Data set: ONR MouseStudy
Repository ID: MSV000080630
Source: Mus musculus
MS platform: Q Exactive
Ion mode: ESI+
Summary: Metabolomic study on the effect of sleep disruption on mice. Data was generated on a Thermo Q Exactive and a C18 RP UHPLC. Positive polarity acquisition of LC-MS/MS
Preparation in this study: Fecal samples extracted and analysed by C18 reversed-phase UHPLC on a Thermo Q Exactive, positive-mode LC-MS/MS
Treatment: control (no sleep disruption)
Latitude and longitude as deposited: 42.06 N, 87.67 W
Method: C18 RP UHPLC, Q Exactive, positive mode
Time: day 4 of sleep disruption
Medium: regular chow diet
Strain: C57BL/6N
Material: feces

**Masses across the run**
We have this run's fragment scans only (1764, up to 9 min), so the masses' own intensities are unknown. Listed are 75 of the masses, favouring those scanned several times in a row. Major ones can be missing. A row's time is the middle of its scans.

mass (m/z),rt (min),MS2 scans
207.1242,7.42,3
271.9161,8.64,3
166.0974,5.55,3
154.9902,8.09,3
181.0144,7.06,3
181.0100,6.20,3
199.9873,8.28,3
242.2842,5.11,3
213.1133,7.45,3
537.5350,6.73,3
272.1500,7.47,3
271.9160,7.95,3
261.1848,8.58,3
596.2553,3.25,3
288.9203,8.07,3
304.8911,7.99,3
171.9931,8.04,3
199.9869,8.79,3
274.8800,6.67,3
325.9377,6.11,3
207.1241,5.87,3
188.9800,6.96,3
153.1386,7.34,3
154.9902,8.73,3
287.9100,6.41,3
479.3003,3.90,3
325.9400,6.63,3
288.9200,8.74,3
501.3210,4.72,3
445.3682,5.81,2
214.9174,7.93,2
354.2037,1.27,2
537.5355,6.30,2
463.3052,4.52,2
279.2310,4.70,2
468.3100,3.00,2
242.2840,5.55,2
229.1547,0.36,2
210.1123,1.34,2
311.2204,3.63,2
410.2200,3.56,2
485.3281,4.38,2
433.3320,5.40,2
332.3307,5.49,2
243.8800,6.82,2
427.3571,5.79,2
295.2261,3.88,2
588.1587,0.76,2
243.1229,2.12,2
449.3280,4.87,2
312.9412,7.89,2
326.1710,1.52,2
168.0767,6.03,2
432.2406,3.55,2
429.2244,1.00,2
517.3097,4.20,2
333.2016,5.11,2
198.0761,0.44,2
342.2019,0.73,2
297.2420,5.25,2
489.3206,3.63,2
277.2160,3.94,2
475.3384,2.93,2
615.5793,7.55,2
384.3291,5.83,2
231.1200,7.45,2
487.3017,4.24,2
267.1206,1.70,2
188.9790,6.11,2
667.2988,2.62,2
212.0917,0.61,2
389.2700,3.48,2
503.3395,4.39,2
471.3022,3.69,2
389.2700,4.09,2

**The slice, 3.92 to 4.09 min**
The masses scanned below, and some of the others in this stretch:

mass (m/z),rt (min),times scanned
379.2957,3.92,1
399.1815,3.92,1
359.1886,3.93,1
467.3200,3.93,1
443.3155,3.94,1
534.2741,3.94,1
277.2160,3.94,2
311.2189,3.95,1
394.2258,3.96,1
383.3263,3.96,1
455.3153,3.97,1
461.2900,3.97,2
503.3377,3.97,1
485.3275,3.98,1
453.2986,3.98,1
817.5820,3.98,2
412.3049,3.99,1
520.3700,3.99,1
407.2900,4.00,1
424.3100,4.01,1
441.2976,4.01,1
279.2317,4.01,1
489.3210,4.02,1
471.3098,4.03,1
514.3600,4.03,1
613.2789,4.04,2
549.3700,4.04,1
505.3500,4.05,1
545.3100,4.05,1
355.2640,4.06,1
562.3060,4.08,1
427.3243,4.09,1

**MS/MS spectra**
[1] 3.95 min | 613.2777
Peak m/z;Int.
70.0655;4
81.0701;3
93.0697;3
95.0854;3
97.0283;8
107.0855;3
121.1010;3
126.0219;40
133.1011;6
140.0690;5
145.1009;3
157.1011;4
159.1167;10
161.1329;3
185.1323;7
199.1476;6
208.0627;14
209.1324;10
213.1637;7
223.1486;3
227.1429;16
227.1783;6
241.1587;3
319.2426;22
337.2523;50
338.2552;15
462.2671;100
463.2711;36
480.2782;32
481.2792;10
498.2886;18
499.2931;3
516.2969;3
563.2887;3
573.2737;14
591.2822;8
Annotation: Tentatively 3-Sulfocholyltaurine, CC(CCC(=O)NCCS(=O)(=O)O)C1CCC2C3C(O)CC4CC(OS(=O)(=O)O)CCC4(C)C3CC(O)C12C or a related isomer (C26H45NO10S2, [M+NH4]+). Confidence 0.52.
Candidates for C26H45NO10S2 [M+NH4]+, with the chance of each:
3-Sulfocholyltaurine, CC(CCC(=O)NCCS(=O)(=O)O)C1CCC2C3C(O)CC4CC(OS(=O)(=O)O)CCC4(C)C3CC(O)C12C, p=0.28
CC(CCC(=O)NCCS(=O)(=O)O)C1CCC2C3C(OS(=O)(=O)O)CC4CC(O)CCC4(C)C3CC(O)C12C, p=0.14
CC(CCC(=O)NCCS(=O)(=O)O)C1CCC2C3C(O)CC4CC(O)CCC4(C)C3CC(OS(=O)(=O)O)C12C (in silico), p=0.03
not listed, p=0.55
Peak formulas, by exact mass:
97.0283: C5H5O2+
126.0219: C2H8NO3S+
133.1011: C10H13+
159.1167: C12H15+
185.1323: C14H17+
199.1476: C15H19+
208.0627: C7H14NO4S+
213.1637: C16H21+
227.1429: C16H19O+
227.1783: C17H23+
498.2886: C23H48NO6S2+
573.2737: C25H49O10S2+

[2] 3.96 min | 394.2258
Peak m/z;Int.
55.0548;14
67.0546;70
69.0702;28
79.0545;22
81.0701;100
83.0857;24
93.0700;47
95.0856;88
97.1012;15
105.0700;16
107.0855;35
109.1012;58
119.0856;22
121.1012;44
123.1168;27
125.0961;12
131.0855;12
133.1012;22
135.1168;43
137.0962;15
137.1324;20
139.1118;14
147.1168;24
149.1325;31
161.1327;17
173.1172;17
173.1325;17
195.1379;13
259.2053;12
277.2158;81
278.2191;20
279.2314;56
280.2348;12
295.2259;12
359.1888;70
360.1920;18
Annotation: Likely formula C18H32O6S ([M+NH4]+, ion C18H36NO6S+). Confidence 0.91. Class: Fatty Acyls.
Peak formulas, by exact mass:
55.0548: C4H7+
67.0546: C5H7+
69.0702: C5H9+
79.0545: C6H7+
81.0701: C6H9+
83.0857: C6H11+
93.0700: C7H9+
95.0856: C7H11+
97.1012: C7H13+
105.0700: C8H9+
107.0855: C8H11+
109.1012: C8H13+
119.0856: C9H11+
123.1168: C9H15+
125.0961: C8H13O+
131.0855: C10H11+
133.1012: C10H13+
135.1168: C10H15+
137.0962: C9H13O+
137.1324: C10H17+
139.1118: C9H15O+
147.1168: C11H15+
149.1325: C11H17+
161.1327: C12H17+
173.1172: C9H17O3+
173.1325: C13H17+
195.1379: C12H19O2+
295.2259: C18H31O3+
359.1888: C18H31O5S+

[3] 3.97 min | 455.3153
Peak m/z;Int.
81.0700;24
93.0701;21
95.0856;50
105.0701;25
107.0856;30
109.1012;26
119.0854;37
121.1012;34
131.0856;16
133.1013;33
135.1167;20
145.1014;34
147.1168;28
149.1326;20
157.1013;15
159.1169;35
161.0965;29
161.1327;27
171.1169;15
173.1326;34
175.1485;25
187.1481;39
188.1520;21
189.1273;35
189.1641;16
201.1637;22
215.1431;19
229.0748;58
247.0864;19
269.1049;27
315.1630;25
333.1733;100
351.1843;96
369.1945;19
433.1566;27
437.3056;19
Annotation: Tentative composition C29H43O4+. Another ion of the same compound would help confirm this. Confidence 0.57.
Peak formulas, by exact mass:
81.0700: C6H9+
93.0701: C7H9+
95.0856: C7H11+
105.0701: C8H9+
107.0856: C8H11+
109.1012: C8H13+
119.0854: C9H11+
131.0856: C10H11+
133.1013: C10H13+
135.1167: C10H15+
145.1014: C11H13+
147.1168: C11H15+
149.1326: C11H17+
157.1013: C12H13+
159.1169: C12H15+
161.0965: C11H13O+
161.1327: C12H17+
171.1169: C13H15+
173.1326: C13H17+
175.1485: C13H19+
187.1481: C14H19+
189.1273: C13H17O+
189.1641: C14H21+
201.1637: C15H21+
215.1431: C15H19O+
437.3056: C29H41O3+

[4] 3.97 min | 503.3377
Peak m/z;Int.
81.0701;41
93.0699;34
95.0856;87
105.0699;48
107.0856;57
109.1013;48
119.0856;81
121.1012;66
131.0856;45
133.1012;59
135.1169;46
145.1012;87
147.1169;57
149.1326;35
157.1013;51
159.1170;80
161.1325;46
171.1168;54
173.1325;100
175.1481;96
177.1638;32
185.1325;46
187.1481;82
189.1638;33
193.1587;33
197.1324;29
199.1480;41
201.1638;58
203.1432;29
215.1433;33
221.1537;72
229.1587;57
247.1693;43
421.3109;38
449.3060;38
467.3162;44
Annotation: Tentatively ilexgeninA, CC1CCC2(C(=O)O)CCC3(C)C(=CCC4C5(C)CCC(O)C(C)(C(=O)O)C5CCC43C)C2C1(C)O or a related isomer (C30H46O6, [M+H]+). Confidence 0.55.
Peak formulas, by exact mass:
81.0701: C6H9+
93.0699: C7H9+
95.0856: C7H11+
105.0699: C8H9+
107.0856: C8H11+
109.1013: C8H13+
119.0856: C9H11+
131.0856: C10H11+
133.1012: C10H13+
135.1169: C10H15+
145.1012: C11H13+
147.1169: C11H15+
149.1326: C11H17+
157.1013: C12H13+
159.1170: C12H15+
161.1325: C12H17+
171.1168: C13H15+
173.1325: C13H17+
175.1481: C13H19+
177.1638: C13H21+
185.1325: C14H17+
187.1481: C14H19+
189.1638: C14H21+
193.1587: C13H21O+
197.1324: C15H17+
199.1480: C15H19+
201.1638: C15H21+
203.1432: C14H19O+
215.1433: C15H19O+
221.1537: C14H21O2+
229.1587: C16H21O+
247.1693: C16H23O2+
421.3109: C29H41O2+
449.3060: C30H41O3+
467.3162: C30H43O4+

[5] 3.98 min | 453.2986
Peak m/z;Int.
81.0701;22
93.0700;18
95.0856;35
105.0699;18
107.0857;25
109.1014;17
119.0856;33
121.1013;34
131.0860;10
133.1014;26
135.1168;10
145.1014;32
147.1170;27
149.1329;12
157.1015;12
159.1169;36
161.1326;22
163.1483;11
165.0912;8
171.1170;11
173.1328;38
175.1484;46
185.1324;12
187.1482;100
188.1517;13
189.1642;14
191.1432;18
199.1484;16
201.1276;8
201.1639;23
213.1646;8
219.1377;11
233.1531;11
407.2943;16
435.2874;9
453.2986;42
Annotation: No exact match. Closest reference: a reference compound, CC1(C(=O)O)CCC2(C)CCC3(C)C(=C2C1)CC(=O)C1C2(C)CCC(=O)C(C)(C)C2CCC13C ([M+H]+ 469.3312), shifted by -16.0313 (-CH4). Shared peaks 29, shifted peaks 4. So [M+H]+ of C29H40O4. The formula is firmer than the structure.
Peak formulas, by exact mass:
81.0701: C6H9+
93.0700: C7H9+
95.0856: C7H11+
105.0699: C8H9+
107.0857: C8H11+
109.1014: C8H13+
119.0856: C9H11+
131.0860: C10H11+
133.1014: C10H13+
135.1168: C10H15+
145.1014: C11H13+
147.1170: C11H15+
149.1329: C11H17+
157.1015: C12H13+
159.1169: C12H15+
161.1326: C12H17+
163.1483: C12H19+
171.1170: C13H15+
173.1328: C13H17+
175.1484: C13H19+
187.1482: C14H19+
189.1642: C14H21+
199.1484: C15H19+
201.1276: C14H17O+
407.2943: C28H39O2+
435.2874: C29H39O3+
453.2986: C29H41O4+ (precursor)

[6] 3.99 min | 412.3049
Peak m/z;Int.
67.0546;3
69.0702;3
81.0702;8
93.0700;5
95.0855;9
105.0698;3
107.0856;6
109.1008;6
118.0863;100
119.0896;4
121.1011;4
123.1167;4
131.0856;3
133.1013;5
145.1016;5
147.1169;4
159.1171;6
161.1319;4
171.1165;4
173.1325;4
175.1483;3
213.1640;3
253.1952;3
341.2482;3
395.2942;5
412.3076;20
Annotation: Tentative composition C23H42NO5+. Confidence 0.82.
Peak formulas, by exact mass:
81.0702: C6H9+
93.0700: C7H9+
95.0855: C7H11+
107.0856: C8H11+
109.1008: C8H13+
118.0863: C5H12NO2+
133.1013: C10H13+
145.1016: C11H13+
147.1169: C11H15+
159.1171: C12H15+
171.1165: C13H15+
173.1325: C13H17+
412.3076: C23H42NO5+ (precursor)

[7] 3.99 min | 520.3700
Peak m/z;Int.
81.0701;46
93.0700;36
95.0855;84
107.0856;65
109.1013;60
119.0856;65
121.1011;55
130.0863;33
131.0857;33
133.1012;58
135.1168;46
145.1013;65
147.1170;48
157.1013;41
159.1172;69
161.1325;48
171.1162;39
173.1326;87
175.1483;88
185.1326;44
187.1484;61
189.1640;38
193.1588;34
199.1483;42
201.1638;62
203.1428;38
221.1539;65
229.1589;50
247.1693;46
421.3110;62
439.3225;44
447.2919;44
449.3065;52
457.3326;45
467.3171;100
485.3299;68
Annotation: Small ions: 173.1326 C13H17+, 161.1325 C12H17+, 159.1172 C12H15+, 157.1013 C12H13+, 147.1170 C11H15+, 145.1013 C11H13+, 135.1168 C10H15+, 133.1012 C10H13+, 131.0857 C10H11+, 119.0856 C9H11+, 109.1013 C8H13+, 107.0856 C8H11+, 95.0855 C7H11+, 93.0700 C7H9+, 81.0701 C6H9+. Tentative formulas, best first: C27H54NO6S+, score 0.10.

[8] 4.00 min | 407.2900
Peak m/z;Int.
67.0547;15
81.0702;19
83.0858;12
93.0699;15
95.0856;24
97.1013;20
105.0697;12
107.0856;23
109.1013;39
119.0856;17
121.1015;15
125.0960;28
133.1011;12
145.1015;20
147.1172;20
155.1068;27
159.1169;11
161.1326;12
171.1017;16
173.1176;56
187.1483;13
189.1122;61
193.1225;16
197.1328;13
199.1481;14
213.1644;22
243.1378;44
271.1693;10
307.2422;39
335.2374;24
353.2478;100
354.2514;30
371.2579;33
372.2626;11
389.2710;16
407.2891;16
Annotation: Small ions: 161.1326 C12H17+, 159.1169 C12H15+, 147.1172 C11H15+, 145.1015 C11H13+, 133.1011 C10H13+, 119.0856 C9H11+, 109.1013 C8H13+, 107.0856 C8H11+, 105.0697 C8H9+, 97.1013 C7H13+, 95.0856 C7H11+, 93.0699 C7H9+, 83.0858 C6H11+, 81.0702 C6H9+, 67.0547 C5H7+.

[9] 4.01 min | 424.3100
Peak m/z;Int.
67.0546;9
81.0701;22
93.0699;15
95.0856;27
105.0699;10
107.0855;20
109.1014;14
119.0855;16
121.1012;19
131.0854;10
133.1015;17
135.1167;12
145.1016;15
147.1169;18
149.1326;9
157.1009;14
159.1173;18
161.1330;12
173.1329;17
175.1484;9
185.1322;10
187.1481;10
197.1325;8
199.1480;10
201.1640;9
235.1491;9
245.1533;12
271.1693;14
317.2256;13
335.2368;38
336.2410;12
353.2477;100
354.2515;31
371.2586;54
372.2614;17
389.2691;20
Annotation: Small ions: 173.1329 C13H17+, 161.1330 C12H17+, 159.1173 C12H15+, 149.1326 C11H17+, 147.1169 C11H15+, 145.1016 C11H13+, 135.1167 C10H15+, 133.1015 C10H13+, 131.0854 C10H11+, 119.0855 C9H11+, 109.1014 C8H13+, 107.0855 C8H11+, 105.0699 C8H9+, 95.0856 C7H11+, 93.0699 C7H9+, 81.0701 C6H9+, 67.0546 C5H7+.

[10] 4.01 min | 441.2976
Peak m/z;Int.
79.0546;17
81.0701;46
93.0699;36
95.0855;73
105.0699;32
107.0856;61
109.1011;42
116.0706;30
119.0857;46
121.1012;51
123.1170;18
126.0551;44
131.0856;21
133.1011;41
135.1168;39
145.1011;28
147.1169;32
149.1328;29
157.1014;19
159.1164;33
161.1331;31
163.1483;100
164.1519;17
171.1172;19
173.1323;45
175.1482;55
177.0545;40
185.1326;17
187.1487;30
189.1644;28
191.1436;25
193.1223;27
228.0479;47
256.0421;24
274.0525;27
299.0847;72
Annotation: Small ions: 171.1172 C13H15+, 163.1483 C12H19+, 161.1331 C12H17+, 157.1014 C12H13+, 149.1328 C11H17+, 147.1169 C11H15+, 145.1011 C11H13+, 135.1168 C10H15+, 133.1011 C10H13+, 131.0856 C10H11+, 123.1170 C9H15+, 119.0857 C9H11+, 116.0706 C5H10NO2+, 109.1011 C8H13+, 107.0856 C8H11+, 105.0699 C8H9+, 95.0855 C7H11+, 93.0699 C7H9+, 81.0701 C6H9+, 79.0546 C6H7+.

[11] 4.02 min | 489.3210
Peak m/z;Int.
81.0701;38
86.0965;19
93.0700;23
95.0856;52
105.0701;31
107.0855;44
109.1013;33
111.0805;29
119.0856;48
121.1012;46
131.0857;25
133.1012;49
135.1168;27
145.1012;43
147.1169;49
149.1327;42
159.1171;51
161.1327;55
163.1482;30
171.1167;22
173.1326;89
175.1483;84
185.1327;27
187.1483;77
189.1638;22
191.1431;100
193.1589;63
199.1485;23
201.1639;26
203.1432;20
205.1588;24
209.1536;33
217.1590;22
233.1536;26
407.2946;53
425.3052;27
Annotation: Precursor loses CH2O2 + H2O to 425.3052. Small ions: 173.1326 C13H17+, 163.1482 C12H19+, 161.1327 C12H17+, 159.1171 C12H15+, 149.1327 C11H17+, 147.1169 C11H15+, 145.1012 C11H13+, 135.1168 C10H15+, 133.1012 C10H13+, 131.0857 C10H11+, 119.0856 C9H11+, 109.1013 C8H13+, 107.0855 C8H11+, 105.0701 C8H9+, 95.0856 C7H11+, 93.0700 C7H9+, 86.0965 C5H12N+, 81.0701 C6H9+.

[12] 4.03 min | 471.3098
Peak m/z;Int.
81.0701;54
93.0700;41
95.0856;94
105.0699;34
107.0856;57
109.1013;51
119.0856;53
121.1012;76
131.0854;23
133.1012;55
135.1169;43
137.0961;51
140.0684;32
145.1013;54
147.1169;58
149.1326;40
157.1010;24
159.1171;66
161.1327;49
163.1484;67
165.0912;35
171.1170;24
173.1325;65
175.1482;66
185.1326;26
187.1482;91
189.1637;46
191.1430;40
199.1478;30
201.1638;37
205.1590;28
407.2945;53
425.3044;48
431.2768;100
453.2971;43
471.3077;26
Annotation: Level 3: related to the [M+H-H2O]+ ion of Arjungenin, CC1(C)CCC2(C(=O)O)CCC3(C)C(=CCC4C5(C)CC(O)C(O)C(C)(CO)C5CCC43C)C2C1O, with -CH4 (-16.0313 Da). 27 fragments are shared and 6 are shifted. That gives C29H43O5+. The link is tentative.
Peak formulas, by exact mass:
93.0700: C7H9+
95.0856: C7H11+
105.0699: C8H9+
107.0856: C8H11+
109.1013: C8H13+
119.0856: C9H11+
131.0854: C10H11+
133.1012: C10H13+
135.1169: C10H15+
145.1013: C11H13+
147.1169: C11H15+
157.1010: C12H13+
159.1171: C12H15+
161.1327: C12H17+
163.1484: C12H19+
171.1170: C13H15+
173.1325: C13H17+
175.1482: C13H19+
185.1326: C14H17+
187.1482: C14H19+
189.1637: C14H21+
191.1430: C13H19O+
199.1478: C15H19+
201.1638: C15H21+
205.1590: C14H21O+
425.3044: C28H41O3+
453.2971: C29H41O4+
471.3077: C29H43O5+ (precursor)

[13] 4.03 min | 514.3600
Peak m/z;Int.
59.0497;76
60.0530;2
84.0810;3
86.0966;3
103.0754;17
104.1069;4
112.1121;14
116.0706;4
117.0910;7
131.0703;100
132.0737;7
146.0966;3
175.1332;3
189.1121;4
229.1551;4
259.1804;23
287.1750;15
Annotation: Likely formula C24H48O10 ([M+NH4]+, ion C24H52NO10+). Confidence 0.82.
Candidates for C24H48O10 [M+NH4]+, with the chance of each:
CC(O)COC(C)COC(C)COC(C)COC(C)COC(C)COC(C)COC(C)C(=O)O (in silico), p=0.12
CC(O)COC(C)COC(C)COC(C)COC(C)COC(C)COC(C)COCCC(=O)O, p=0.05
CC(O)COC(C)COC(C)COC(C)C(=O)OC(C)COC(C)COC(C)COC(C)CO, p=0.03
not listed, p=0.80
Peak formulas, by exact mass:
59.0497: C3H7O+
103.0754: C5H11O2+
117.0910: C6H13O2+
131.0703: C6H11O3+
189.1121: C9H17O4+

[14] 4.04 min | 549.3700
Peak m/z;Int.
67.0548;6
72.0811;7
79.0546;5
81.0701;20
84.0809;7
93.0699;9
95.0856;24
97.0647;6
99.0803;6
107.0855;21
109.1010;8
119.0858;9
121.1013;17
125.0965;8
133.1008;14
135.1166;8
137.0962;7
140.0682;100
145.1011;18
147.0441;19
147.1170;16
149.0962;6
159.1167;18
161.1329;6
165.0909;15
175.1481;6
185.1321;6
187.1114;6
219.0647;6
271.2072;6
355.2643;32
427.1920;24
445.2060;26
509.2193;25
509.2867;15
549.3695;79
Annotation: Small ions: 161.1329 C12H17+, 159.1167 C12H15+, 147.1170 C11H15+, 145.1011 C11H13+, 135.1166 C10H15+, 119.0858 C9H11+, 109.1010 C8H13+, 107.0855 C8H11+, 95.0856 C7H11+, 93.0699 C7H9+, 84.0809 C5H10N+, 81.0701 C6H9+, 79.0546 C6H7+, 72.0811 C4H10N+, 67.0548 C5H7+.

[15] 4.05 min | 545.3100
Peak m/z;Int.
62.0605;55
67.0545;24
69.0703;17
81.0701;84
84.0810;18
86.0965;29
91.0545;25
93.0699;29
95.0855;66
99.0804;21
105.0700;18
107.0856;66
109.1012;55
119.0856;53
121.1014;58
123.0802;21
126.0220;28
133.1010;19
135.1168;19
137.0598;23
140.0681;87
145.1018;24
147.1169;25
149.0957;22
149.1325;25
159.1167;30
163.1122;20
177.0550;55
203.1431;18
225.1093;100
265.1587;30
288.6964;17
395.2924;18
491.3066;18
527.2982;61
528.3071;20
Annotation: Precursor loses H2O to 527.2982. Small ions: 159.1167 C12H15+, 149.1325 C11H17+, 147.1169 C11H15+, 145.1018 C11H13+, 135.1168 C10H15+, 133.1010 C10H13+, 119.0856 C9H11+, 109.1012 C8H13+, 107.0856 C8H11+, 105.0700 C8H9+, 95.0855 C7H11+, 93.0699 C7H9+, 91.0545 C7H7+, 86.0965 C5H12N+, 84.0810 C5H10N+, 81.0701 C6H9+, 69.0703 C5H9+, 67.0545 C5H7+, 62.0605 C2H8NO+.

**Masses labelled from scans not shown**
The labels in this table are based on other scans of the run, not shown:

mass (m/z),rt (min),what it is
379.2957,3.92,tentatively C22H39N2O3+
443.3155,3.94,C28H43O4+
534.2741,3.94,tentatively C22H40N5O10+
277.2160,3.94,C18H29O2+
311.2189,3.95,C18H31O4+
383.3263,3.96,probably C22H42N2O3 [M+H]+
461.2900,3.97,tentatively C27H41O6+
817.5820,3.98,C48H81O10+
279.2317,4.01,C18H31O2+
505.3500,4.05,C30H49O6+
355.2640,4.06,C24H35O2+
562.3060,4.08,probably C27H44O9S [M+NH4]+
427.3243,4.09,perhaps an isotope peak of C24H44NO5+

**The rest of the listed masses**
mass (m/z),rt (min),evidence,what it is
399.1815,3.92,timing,probably [M+Na]+ of the molecule that gives 394.2258 (C18H32O6S)
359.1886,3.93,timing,probably [M+H-H2O]+ of the molecule that gives 394.2258 (C18H32O6S)
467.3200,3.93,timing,probably [M+H-2H2O]+ of the molecule that gives 503.3377 (tentatively ilexgeninA or an isomer)
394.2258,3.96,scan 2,probably C18H32O6S [M+NH4]+
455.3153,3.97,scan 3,tentatively C29H43O4+
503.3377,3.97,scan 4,"tentatively ilexgeninA or an isomer, C30H46O6 [M+H]+"
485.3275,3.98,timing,probably [M+H-H2O]+ of the molecule that gives 503.3377 (tentatively ilexgeninA or an isomer)
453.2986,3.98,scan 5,probably C29H40O4 [M+H]+
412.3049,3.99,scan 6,tentatively C23H42NO5+
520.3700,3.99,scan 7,unknown
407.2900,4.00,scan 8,unknown
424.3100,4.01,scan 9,unknown
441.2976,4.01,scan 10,unknown
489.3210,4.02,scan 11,unknown
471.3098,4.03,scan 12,C29H43O5+
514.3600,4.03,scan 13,probably C24H48O10 [M+NH4]+
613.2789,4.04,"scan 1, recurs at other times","tentatively 3-Sulfocholyltaurine or an isomer, C26H45NO10S2 [M+NH4]+ (perhaps background, or a peak's tail)"
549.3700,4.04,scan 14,unknown
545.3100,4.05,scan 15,unknown

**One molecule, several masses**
- At 3.96 min, 3 masses probably come from one molecule, C18H32O6S: 394.2258 [M+NH4]+, 399.1815 [M+Na]+ and 359.1886 [M+H-H2O]+.
- At 3.97 min, 3 masses probably come from one molecule, tentatively ilexgeninA or an isomer (C30H46O6): 503.3377 [M+H]+, 485.3275 [M+H-H2O]+ and 467.3200 [M+H-2H2O]+.